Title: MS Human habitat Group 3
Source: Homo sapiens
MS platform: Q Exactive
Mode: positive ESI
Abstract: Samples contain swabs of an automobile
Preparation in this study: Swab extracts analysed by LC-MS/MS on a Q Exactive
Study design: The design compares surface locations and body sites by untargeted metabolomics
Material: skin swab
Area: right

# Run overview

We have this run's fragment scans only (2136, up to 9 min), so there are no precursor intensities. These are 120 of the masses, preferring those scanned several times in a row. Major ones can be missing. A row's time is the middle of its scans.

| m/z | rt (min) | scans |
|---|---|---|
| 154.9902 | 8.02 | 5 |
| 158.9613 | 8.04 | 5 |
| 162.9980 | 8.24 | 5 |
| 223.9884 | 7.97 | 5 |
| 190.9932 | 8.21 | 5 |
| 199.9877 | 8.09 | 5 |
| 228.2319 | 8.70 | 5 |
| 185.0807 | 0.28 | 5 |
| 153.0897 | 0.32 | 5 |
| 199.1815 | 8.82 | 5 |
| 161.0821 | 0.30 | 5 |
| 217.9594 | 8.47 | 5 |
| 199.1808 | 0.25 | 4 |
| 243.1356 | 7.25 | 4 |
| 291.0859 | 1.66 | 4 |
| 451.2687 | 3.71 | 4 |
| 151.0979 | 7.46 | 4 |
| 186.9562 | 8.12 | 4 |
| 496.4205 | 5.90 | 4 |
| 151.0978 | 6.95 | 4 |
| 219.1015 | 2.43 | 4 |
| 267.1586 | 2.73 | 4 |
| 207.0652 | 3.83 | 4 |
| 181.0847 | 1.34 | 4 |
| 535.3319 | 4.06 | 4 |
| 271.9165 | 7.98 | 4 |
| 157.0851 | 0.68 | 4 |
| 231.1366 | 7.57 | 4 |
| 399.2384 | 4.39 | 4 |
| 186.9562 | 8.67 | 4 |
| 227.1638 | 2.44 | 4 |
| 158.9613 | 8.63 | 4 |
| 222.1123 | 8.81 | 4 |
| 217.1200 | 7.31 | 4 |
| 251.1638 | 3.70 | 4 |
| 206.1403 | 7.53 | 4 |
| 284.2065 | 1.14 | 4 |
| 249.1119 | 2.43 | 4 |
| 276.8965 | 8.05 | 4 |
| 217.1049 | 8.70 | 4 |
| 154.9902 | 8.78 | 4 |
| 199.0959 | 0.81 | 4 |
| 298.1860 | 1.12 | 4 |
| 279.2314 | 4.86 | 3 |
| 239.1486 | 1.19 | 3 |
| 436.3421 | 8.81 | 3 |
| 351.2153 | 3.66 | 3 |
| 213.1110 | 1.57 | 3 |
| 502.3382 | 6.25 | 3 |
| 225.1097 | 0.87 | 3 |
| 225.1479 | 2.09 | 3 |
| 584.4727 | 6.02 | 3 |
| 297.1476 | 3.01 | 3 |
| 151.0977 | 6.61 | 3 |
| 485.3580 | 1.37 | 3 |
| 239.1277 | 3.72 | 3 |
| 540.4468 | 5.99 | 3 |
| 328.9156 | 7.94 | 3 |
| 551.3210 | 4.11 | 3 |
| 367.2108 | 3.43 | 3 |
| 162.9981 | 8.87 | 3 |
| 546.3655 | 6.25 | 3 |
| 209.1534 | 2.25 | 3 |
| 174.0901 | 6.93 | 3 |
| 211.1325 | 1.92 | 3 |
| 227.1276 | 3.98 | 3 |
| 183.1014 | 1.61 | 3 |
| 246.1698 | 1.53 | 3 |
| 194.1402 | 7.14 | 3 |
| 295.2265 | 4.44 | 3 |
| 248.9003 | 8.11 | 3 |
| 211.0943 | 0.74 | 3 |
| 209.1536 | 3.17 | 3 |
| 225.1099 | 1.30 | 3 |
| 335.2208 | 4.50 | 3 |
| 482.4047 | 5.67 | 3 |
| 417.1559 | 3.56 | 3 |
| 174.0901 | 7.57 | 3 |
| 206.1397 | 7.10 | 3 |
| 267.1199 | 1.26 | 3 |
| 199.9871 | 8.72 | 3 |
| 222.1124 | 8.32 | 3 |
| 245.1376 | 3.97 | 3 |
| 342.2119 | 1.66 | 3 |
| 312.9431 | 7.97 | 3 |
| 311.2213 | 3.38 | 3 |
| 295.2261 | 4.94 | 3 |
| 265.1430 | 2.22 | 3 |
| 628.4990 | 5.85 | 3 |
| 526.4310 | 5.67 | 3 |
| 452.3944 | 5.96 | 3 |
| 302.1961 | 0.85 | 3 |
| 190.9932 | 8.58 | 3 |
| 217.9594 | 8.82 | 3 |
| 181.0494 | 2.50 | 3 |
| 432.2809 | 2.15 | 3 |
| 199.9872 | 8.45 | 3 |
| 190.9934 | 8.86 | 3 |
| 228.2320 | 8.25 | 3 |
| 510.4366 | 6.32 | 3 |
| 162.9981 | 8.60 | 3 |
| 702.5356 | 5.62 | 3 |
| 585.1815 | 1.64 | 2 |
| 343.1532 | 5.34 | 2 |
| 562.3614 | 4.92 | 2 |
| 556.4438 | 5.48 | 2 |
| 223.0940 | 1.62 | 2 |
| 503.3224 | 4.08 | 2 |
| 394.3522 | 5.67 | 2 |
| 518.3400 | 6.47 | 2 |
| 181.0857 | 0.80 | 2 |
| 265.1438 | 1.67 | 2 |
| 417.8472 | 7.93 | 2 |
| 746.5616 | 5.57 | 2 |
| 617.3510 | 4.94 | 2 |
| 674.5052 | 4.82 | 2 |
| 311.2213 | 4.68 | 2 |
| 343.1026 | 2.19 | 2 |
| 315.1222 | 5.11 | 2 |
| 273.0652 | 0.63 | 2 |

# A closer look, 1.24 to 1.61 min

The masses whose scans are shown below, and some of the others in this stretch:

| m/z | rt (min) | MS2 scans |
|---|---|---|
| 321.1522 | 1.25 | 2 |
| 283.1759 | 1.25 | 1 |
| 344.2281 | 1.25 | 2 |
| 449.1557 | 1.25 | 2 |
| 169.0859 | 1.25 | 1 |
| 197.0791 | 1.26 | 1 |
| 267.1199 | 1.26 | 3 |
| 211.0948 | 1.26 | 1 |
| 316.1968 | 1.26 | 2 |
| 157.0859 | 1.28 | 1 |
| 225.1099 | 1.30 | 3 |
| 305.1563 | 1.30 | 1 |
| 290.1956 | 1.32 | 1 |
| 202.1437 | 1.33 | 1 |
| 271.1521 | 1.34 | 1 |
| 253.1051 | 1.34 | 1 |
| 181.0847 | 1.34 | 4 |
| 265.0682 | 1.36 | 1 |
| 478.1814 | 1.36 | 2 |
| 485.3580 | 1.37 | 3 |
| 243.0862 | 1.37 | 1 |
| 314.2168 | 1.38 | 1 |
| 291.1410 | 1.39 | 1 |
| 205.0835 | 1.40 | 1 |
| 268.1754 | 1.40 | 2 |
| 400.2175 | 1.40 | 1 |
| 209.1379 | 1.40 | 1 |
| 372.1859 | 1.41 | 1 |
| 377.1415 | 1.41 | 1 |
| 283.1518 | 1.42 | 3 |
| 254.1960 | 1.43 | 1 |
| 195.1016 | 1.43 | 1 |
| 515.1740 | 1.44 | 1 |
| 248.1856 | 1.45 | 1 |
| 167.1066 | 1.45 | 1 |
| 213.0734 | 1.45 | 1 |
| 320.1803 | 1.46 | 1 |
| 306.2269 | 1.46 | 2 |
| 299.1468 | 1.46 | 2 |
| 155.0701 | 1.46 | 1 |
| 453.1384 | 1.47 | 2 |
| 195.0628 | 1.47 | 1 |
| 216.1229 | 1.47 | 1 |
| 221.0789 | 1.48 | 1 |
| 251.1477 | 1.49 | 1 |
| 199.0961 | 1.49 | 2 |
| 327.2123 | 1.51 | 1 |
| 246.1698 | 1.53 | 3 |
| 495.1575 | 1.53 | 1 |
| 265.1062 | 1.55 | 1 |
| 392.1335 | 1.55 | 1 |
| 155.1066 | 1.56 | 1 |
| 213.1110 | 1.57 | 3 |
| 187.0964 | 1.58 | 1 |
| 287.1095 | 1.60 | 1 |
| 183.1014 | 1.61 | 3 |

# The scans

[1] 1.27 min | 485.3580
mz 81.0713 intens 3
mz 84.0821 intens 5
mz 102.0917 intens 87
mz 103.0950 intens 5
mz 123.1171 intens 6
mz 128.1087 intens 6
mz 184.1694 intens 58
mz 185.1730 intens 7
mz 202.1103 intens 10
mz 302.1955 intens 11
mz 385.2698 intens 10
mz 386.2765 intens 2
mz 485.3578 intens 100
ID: Likely formula C26H48N2O6 ([M+H]+, ion C26H49N2O6+).
Candidates for C26H48N2O6 [M+H]+, with the chance of each: CC1(C)CC(OC(=O)CCC(=O)OC2CC(C)(C)N(CCO)C(C)(C)C2)CC(C)(C)N1CCO, p=49%; CCON1C(C)(C)CC(OC(=O)CCC(=O)OC2CC(C)(C)N(OCC)C(C)(C)C2)CC1(C)C, p=5%; none of these, p=46%
Peak formulas, by exact mass: 485.3578: C26H49N2O6+ precursor; 385.2698: C20H37N2O5+ loss of C6H12O; 302.1955: C15H28NO5+ loss of C11H21NO; 202.1103: C12H14N2O+•; 184.1694: C11H22NO+; 123.1171: C9H15+; 102.0917: C5H12NO+

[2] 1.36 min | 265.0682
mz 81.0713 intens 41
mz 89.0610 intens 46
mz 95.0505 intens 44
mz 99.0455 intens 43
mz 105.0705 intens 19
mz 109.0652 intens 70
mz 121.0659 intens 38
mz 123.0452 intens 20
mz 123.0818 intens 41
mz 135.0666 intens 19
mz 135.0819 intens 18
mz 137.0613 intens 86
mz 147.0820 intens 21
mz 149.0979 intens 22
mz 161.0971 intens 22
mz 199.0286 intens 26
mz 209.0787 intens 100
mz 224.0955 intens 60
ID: Small ions: 135.0666 C6H7N4+, 109.0652 C7H9O+, 105.0705 C8H9+.

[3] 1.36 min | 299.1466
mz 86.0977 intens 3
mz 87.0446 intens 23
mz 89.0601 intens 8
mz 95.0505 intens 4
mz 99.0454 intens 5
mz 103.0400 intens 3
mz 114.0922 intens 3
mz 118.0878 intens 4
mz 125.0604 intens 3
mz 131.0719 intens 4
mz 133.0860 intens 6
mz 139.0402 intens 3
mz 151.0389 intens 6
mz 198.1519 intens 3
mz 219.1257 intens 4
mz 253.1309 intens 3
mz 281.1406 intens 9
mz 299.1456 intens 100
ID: Small ions: 89.0601 C4H9O2+, 87.0446 C4H7O2+.

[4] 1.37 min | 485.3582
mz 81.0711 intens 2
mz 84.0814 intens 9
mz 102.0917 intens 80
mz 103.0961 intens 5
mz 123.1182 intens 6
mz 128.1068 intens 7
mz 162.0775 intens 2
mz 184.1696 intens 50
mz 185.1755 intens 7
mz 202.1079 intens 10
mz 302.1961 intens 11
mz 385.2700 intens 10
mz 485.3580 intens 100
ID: Likely formula C26H48N2O6 ([M+H]+, ion C26H49N2O6+).
Candidates for C26H48N2O6 [M+H]+, with the chance of each: CC1(C)CC(OC(=O)CCC(=O)OC2CC(C)(C)N(CCO)C(C)(C)C2)CC(C)(C)N1CCO, p=49%; CCON1C(C)(C)CC(OC(=O)CCC(=O)OC2CC(C)(C)N(OCC)C(C)(C)C2)CC1(C)C, p=5%; none of these, p=46%
Peak formulas, by exact mass: 485.3580: C26H49N2O6+ precursor; 385.2700: C20H37N2O5+ loss of C6H12O; 302.1961: C15H28NO5+ loss of C11H21NO; 202.1079: C9H16NO4+; 184.1696: C11H22NO+; 128.1068: C7H14NO+; 102.0917: C5H12NO+; 84.0814: C5H10N+

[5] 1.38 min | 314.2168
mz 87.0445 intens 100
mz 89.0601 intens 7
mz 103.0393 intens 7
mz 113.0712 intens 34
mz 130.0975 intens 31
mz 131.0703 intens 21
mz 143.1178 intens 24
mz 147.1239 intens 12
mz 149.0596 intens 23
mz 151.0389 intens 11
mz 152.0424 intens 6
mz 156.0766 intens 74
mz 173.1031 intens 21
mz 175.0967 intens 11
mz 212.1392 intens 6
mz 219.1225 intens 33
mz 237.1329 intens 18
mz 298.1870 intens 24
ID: Ion formula probably C13H32NO7+. This spectrum alone may not be enough to confirm it.
Peak formulas, by exact mass: 298.1870: C12H28NO7+ loss of CH4; 237.1329: C10H21O6+; 219.1225: C10H19O5+; 149.0596: C9H9O2+; 131.0703: C6H11O3+; 103.0393: C4H7O3+; 89.0601: C4H9O2+; 87.0445: C4H7O2+

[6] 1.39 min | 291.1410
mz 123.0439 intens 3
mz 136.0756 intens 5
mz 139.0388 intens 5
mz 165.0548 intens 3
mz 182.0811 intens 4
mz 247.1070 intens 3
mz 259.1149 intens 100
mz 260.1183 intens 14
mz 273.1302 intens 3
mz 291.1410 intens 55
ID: Ion formula probably C11H24NaO7+. This ion alone may not settle the call.
Peak formulas, by exact mass: 291.1410: C11H24NaO7+ precursor; 259.1149: C10H20NaO6+ loss of CH4O; 139.0388: C7H7O3+

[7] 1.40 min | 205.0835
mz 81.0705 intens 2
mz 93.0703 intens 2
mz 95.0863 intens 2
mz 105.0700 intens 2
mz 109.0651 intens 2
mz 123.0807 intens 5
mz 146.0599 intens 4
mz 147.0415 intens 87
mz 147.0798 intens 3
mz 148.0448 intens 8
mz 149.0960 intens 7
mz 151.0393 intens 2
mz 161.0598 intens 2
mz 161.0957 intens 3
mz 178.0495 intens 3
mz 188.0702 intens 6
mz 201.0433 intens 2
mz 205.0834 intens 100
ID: Ion formula probably C10H14NaO3+.
Peak formulas, by exact mass: 205.0834: C10H14NaO3+ precursor; 147.0415: C7H8NaO2+ loss of C3H6O; 123.0807: C8H11O+ loss of C2H3NaO2

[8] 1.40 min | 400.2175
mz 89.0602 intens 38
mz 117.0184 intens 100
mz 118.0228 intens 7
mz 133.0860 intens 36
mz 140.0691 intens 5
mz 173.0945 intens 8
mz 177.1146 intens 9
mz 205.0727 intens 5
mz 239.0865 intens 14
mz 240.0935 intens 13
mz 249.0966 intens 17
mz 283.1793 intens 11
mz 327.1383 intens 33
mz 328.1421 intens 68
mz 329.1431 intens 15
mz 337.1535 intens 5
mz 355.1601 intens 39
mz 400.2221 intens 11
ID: Likely formula C16H30O10 ([M+NH4]+, ion C16H34NO10+).
Candidates for C16H30O10 [M+NH4]+, with the chance of each: CCOCCOCCOCCOC(=O)C(=O)OCCOCCOCCO (in silico), p=9%; CCOC(=O)C(=O)OCCOCCOCCOCCOCCOCCO (in silico), p=4%; CCOCCOCCOCCOCCOCCOCCOC(=O)C(=O)O (in silico), p=4%; none of these, p=83%
Peak formulas, by exact mass: 400.2221: C16H34NO10+ precursor; 355.1601: C14H27O10+ loss of C2H7N; 117.0184: C4H5O4+; 89.0602: C4H9O2+

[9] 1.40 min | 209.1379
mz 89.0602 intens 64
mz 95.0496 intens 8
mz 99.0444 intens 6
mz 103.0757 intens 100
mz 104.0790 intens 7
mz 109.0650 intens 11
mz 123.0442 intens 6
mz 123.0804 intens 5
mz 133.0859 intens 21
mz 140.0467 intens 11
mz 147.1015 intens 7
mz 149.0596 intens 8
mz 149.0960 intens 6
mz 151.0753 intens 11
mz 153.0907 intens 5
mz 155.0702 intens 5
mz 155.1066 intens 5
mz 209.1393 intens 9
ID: [M+H]+ of C9H20O5; best candidate, uncertain: COCCOCCOCCOCCO.
Candidates for C9H20O5 [M+H]+, with the chance of each: COCCOCCOCCOCCO, p=54%; none of these, p=46%
Peak formulas, by exact mass: 209.1393: C9H21O5+ precursor; 155.1066: C9H15O2+ loss of 3 H2O; 147.1015: C7H15O3+ loss of C2H6O2; 123.0804: C8H11O+; 109.0650: C7H9O+; 103.0757: C5H11O2+ loss of C4H10O3; 99.0444: C5H7O2+; 95.0496: C6H7O+; 89.0602: C4H9O2+ loss of C5H12O3

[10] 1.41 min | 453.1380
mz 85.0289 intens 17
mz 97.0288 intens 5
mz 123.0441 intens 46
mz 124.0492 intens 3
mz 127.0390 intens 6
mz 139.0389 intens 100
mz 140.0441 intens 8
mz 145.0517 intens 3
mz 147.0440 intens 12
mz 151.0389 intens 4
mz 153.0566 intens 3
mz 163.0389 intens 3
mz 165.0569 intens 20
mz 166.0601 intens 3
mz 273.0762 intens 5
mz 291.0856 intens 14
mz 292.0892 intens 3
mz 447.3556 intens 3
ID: [M+H]+ of C21H24O11; a weak lead is Catechin 7-O-glucopyranoside, OCC1OC(Oc2cc(O)c3c(c2)OC(c2ccc(O)c(O)c2)C(O)C3)C(O)C(O)C1O or something close to it.
Peak formulas, by exact mass: 291.0856: C15H15O6+ loss of C6H10O5; 273.0762: C15H13O5+ loss of C6H12O6; 151.0389: C8H7O3+; 147.0440: C9H7O2+; 139.0389: C7H7O3+; 127.0390: C6H7O3+; 123.0441: C7H7O2+; 97.0288: C5H5O2+; 85.0289: C4H5O2+

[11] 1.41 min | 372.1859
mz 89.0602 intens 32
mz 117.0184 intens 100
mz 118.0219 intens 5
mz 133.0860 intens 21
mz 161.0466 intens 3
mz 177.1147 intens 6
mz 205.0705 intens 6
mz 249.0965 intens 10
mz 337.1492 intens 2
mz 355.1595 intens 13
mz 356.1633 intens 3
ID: Likely formula C14H26O10 ([M+NH4]+, ion C14H30NO10+).
Candidates for C14H26O10 [M+NH4]+, with the chance of each: O=C(O)C(=O)OCCOCCOCCOCCOCCOCCO (in silico), p=22%; none of these, p=78%
Peak formulas, by exact mass: 355.1595: C14H27O10+ loss of NH3; 117.0184: C4H5O4+; 89.0602: C4H9O2+

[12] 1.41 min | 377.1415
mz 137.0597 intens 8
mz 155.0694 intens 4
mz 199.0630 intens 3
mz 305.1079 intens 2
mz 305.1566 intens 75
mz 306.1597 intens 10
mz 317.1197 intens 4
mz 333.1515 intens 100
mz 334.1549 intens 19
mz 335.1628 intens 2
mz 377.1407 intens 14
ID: Appears at about the same time as scan 11, and together they fit one molecule, C14H26O10, as [M+NH4]+ there and [M+Na]+ here. That would make the ion C14H26NaO10+.
Peak formulas, by exact mass: 377.1407: C14H26NaO10+ precursor; 333.1515: C13H26NaO8+ loss of CO2; 305.1566: C12H26NaO7+ loss of C2O3; 137.0597: C8H9O2+

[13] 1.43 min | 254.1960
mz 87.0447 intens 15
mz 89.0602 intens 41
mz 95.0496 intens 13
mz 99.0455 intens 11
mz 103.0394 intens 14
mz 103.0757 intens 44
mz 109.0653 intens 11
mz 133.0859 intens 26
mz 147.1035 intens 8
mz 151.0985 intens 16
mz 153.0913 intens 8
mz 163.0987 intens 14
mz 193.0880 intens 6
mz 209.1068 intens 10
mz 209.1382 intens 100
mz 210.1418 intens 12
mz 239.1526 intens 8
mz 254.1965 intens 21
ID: Likely formula C11H24O5 ([M+NH4]+, ion C11H28NO5+).
Peak formulas, by exact mass: 254.1965: C11H28NO5+ precursor; 209.1382: C9H21O5+ loss of C2H7N; 109.0653: C7H9O+; 103.0757: C5H11O2+; 103.0394: C4H7O3+; 95.0496: C6H7O+; 89.0602: C4H9O2+; 87.0447: C4H7O2+

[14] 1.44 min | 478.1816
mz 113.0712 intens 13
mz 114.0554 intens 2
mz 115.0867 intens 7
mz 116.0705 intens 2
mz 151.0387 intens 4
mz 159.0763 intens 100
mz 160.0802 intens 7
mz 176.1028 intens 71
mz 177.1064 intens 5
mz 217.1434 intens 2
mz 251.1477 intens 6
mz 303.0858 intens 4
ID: Formula candidates: C22H28N3O9+ 0.53. Top candidate: [M+H]+ of C22H27N3O9. If C22H28N3O9+: fragments: 176.1028 C6H14N3O3+, 159.0763 C6H11N2O3+, 151.0387 C8H7O3+, 115.0867 C5H11N2O+, 113.0712 C5H9N2O+.

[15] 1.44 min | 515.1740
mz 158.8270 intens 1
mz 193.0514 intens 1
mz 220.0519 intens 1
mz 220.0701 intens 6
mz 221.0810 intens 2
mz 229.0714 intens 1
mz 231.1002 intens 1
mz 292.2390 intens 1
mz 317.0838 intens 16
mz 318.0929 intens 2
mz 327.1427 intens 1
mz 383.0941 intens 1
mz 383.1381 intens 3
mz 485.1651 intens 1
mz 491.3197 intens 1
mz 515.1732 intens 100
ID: Likely formula C21H32O13 ([M+Na]+, ion C21H32NaO13+).
Peak formulas, by exact mass: 515.1732: C21H32NaO13+ precursor; 485.1651: C20H30NaO12+ loss of CH2O; 317.0838: C11H18NaO9+ loss of C10H14O4; 231.1002: C12H16NaO3+; 229.0714: C10H13O6+; 221.0810: C12H13O4+; 220.0701: C10H13NaO4+•

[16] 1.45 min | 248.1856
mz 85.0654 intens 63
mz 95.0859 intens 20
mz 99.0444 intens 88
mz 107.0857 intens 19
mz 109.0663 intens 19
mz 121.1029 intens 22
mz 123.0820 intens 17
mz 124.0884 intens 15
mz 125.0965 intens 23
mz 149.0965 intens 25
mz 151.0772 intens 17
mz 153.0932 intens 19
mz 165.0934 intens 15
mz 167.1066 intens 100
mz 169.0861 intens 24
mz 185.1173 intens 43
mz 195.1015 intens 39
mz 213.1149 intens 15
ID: Likely formula C12H22O4 ([M+NH4]+, ion C12H26NO4+).
Peak formulas, by exact mass: 185.1173: C10H17O3+; 167.1066: C10H15O2+; 149.0965: C10H13O+; 125.0965: C8H13O+; 107.0857: C8H11+; 99.0444: C5H7O2+; 95.0859: C7H11+; 85.0654: C5H9O+ loss of C7H17NO3

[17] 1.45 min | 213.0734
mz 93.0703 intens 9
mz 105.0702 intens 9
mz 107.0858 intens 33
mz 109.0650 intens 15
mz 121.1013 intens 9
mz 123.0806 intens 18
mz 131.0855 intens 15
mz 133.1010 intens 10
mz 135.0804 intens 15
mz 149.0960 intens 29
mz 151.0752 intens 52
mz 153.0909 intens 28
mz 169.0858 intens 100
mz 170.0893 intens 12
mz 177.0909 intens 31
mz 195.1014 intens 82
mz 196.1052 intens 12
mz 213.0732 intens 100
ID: Ion formula probably C8H14NaO5+. This ion alone may not settle the call. Much of the strong signal is not assigned to this ion.

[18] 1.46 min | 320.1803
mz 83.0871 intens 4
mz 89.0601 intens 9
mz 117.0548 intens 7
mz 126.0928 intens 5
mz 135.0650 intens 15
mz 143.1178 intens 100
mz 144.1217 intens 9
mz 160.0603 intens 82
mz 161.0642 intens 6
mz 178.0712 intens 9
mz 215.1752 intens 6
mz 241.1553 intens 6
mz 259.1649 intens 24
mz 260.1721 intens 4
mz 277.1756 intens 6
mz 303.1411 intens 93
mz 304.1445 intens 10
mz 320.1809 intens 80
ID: Small ions: 143.1178 C7H15N2O+, 117.0548 C5H9O3+, 89.0601 C4H9O2+.

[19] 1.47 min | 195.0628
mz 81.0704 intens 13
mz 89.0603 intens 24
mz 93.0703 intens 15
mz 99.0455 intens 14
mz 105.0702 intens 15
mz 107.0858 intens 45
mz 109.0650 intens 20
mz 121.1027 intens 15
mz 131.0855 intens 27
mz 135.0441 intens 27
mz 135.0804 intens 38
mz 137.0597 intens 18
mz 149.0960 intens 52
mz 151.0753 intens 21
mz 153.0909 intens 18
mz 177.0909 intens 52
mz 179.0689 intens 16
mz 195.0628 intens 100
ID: Ion formula probably C8H12NaO4+. This scan alone may not settle the call.

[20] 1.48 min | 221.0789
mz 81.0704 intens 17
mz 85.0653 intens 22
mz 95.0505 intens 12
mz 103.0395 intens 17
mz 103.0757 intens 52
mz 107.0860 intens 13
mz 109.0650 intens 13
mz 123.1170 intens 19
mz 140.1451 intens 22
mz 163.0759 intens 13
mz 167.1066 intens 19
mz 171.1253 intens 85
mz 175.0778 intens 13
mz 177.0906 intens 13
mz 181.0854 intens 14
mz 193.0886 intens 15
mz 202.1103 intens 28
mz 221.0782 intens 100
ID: Composition C10H14NaO4+; not identified further. This ion alone may not settle the call.

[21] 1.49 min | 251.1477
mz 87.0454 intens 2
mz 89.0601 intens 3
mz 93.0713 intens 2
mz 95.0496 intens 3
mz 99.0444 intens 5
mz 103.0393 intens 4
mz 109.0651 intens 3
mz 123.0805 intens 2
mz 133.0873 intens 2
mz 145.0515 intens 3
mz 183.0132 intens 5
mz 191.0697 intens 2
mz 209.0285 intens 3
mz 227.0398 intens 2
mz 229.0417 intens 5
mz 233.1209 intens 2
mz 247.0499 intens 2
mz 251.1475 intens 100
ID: Small ions: 123.0805 C8H11O+, 109.0651 C7H9O+, 103.0393 C4H7O3+, 95.0496 C6H7O+, 89.0601 C4H9O2+.

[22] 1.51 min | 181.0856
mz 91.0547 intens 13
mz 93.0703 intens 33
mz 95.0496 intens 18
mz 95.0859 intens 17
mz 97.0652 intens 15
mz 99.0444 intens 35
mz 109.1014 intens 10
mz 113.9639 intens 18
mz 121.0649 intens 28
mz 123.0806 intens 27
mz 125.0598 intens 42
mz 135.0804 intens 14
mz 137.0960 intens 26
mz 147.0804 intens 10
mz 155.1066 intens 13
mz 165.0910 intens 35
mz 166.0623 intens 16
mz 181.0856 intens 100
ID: Ion formula probably C10H13O3+.
Peak formulas, by exact mass: 181.0856: C10H13O3+ precursor; 166.0623: C9H10O3+•; 137.0960: C9H13O+ loss of CO2; 135.0804: C9H11O+ loss of CH2O2; 125.0598: C7H9O2+ loss of C3H4O; 123.0806: C8H11O+ loss of C2H2O2; 121.0649: C8H9O+ loss of C2H4O2; 109.1014: C8H13+ loss of C2O3; 99.0444: C5H7O2+ loss of C5H6O; 97.0652: C6H9O+ loss of C4H4O2; 95.0859: C7H11+ loss of C3H2O3; 95.0496: C6H7O+ loss of C4H6O2; 93.0703: C7H9+ loss of C3H4O3; 91.0547: C7H7+ loss of C3H6O3

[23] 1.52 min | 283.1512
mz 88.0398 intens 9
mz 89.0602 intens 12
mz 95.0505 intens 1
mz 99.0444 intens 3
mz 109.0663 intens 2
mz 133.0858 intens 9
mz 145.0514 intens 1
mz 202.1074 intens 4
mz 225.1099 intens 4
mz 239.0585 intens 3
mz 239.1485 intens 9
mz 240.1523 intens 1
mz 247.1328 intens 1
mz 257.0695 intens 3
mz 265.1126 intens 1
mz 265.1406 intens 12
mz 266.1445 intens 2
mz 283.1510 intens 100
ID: Likely formula C13H24O5 ([M+Na]+, ion C13H24NaO5+). This scan alone may not settle the call.
Peak formulas, by exact mass: 283.1510: C13H24NaO5+ precursor; 265.1406: C13H22NaO4+ loss of H2O; 225.1099: C10H18NaO4+ loss of C3H6O; 99.0444: C5H7O2+ loss of C8H17NaO3; 89.0602: C4H9O2+ loss of C9H15NaO3

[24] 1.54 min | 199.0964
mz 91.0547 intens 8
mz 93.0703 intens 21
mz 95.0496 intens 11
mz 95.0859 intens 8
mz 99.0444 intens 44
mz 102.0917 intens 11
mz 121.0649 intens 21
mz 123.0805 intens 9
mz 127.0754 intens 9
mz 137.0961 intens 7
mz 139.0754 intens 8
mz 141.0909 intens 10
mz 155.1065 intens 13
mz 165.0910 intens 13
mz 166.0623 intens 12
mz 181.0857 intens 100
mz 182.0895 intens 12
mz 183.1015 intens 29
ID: Composition C10H15O4+; not identified further.
Peak formulas, by exact mass: 181.0857: C10H13O3+ loss of H2O; 166.0623: C9H10O3+•; 155.1065: C9H15O2+ loss of CO2; 141.0909: C8H13O2+ loss of C2H2O2; 139.0754: C8H11O2+ loss of C2H4O2; 137.0961: C9H13O+ loss of CH2O3; 127.0754: C7H11O2+ loss of C3H4O2; 123.0805: C8H11O+ loss of C2H4O3; 121.0649: C8H9O+ loss of C2H6O3; 99.0444: C5H7O2+ loss of C5H8O2; 95.0859: C7H11+ loss of C3H4O4; 95.0496: C6H7O+ loss of C4H8O3; 93.0703: C7H9+ loss of C3H6O4; 91.0547: C7H7+ loss of C3H8O4

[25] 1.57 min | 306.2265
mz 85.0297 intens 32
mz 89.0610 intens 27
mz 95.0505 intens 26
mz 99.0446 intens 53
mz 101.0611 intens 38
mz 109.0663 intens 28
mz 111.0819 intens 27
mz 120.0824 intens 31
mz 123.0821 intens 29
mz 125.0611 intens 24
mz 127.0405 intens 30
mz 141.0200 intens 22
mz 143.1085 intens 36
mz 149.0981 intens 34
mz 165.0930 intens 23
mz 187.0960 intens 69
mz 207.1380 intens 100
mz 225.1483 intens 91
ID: Ion formula probably C15H32NO5+. This spectrum alone may not be enough to confirm it.

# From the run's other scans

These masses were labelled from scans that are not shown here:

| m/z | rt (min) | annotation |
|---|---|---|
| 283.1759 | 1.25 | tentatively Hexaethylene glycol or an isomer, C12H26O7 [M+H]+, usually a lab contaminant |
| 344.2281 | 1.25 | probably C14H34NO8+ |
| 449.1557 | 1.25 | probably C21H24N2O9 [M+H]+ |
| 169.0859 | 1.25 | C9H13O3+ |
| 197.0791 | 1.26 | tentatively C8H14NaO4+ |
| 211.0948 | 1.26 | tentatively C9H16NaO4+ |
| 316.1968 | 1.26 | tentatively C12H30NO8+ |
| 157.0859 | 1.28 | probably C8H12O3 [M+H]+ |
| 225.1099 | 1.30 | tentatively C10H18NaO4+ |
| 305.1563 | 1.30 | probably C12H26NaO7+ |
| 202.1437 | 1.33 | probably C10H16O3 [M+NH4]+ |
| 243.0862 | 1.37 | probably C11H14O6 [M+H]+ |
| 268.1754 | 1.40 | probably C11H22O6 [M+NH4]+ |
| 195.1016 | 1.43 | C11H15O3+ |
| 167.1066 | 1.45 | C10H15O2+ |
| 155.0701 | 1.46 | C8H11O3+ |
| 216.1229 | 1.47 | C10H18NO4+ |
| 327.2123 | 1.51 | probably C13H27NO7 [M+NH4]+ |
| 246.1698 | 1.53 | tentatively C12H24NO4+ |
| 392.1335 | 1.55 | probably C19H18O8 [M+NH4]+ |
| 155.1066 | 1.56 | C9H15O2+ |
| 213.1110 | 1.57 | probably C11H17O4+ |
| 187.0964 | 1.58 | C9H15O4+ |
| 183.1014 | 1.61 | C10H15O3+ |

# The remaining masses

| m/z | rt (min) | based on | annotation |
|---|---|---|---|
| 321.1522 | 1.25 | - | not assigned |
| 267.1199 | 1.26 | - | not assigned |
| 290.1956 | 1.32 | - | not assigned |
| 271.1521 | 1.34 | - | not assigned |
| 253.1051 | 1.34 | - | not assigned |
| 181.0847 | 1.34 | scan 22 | tentatively C10H13O3+ |
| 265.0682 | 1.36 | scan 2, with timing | probably [M+Na]+ of the molecule that gives 243.0862 (C11H14O6) |
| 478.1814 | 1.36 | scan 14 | not assigned |
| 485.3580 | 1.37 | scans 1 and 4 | probably C26H48N2O6 [M+H]+ |
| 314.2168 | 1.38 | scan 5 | tentatively C13H32NO7+ |
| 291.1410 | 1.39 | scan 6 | tentatively C11H24NaO7+ |
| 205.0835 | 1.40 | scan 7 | tentatively C10H14NaO3+ |
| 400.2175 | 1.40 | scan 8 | probably C16H30O10 [M+NH4]+ |
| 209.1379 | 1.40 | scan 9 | tentatively COCCOCCOCCOCCO, C9H20O5 [M+H]+, usually a lab contaminant |
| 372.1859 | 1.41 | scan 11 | probably C14H26O10 [M+NH4]+ |
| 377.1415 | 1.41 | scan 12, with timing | probably [M+Na]+ of the molecule that gives 372.1859 (C14H26O10) |
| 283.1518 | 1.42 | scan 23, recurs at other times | probably C13H24O5 [M+Na]+ (perhaps background, or a peak's tail) |
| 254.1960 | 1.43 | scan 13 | probably C11H24O5 [M+NH4]+ |
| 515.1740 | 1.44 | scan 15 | probably C21H32O13 [M+Na]+ |
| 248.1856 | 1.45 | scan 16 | probably C12H22O4 [M+NH4]+ |
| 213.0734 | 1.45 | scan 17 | tentatively C8H14NaO5+ (the spectrum may be mixed) |
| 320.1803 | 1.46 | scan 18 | not assigned |
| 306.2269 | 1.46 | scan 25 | tentatively C15H32NO5+ |
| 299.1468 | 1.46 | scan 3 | not assigned |
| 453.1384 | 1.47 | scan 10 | tentatively Catechin 7-O-glucopyranoside or an isomer, C21H24O11 [M+H]+ |
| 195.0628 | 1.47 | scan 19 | tentatively C8H12NaO4+ |
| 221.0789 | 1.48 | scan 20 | probably C10H14NaO4+ |
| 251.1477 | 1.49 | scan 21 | not assigned |
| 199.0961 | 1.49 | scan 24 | C10H15O4+ |
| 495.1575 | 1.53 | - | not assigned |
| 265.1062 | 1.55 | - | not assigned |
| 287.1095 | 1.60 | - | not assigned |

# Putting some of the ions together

- At 1.37 min, 2 masses probably come from one molecule, C11H14O6: 243.0862 [M+H]+ and 265.0682 [M+Na]+.
- At 1.41 min, 2 masses probably come from one molecule, C14H26O10: 372.1859 [M+NH4]+ and 377.1415 [M+Na]+.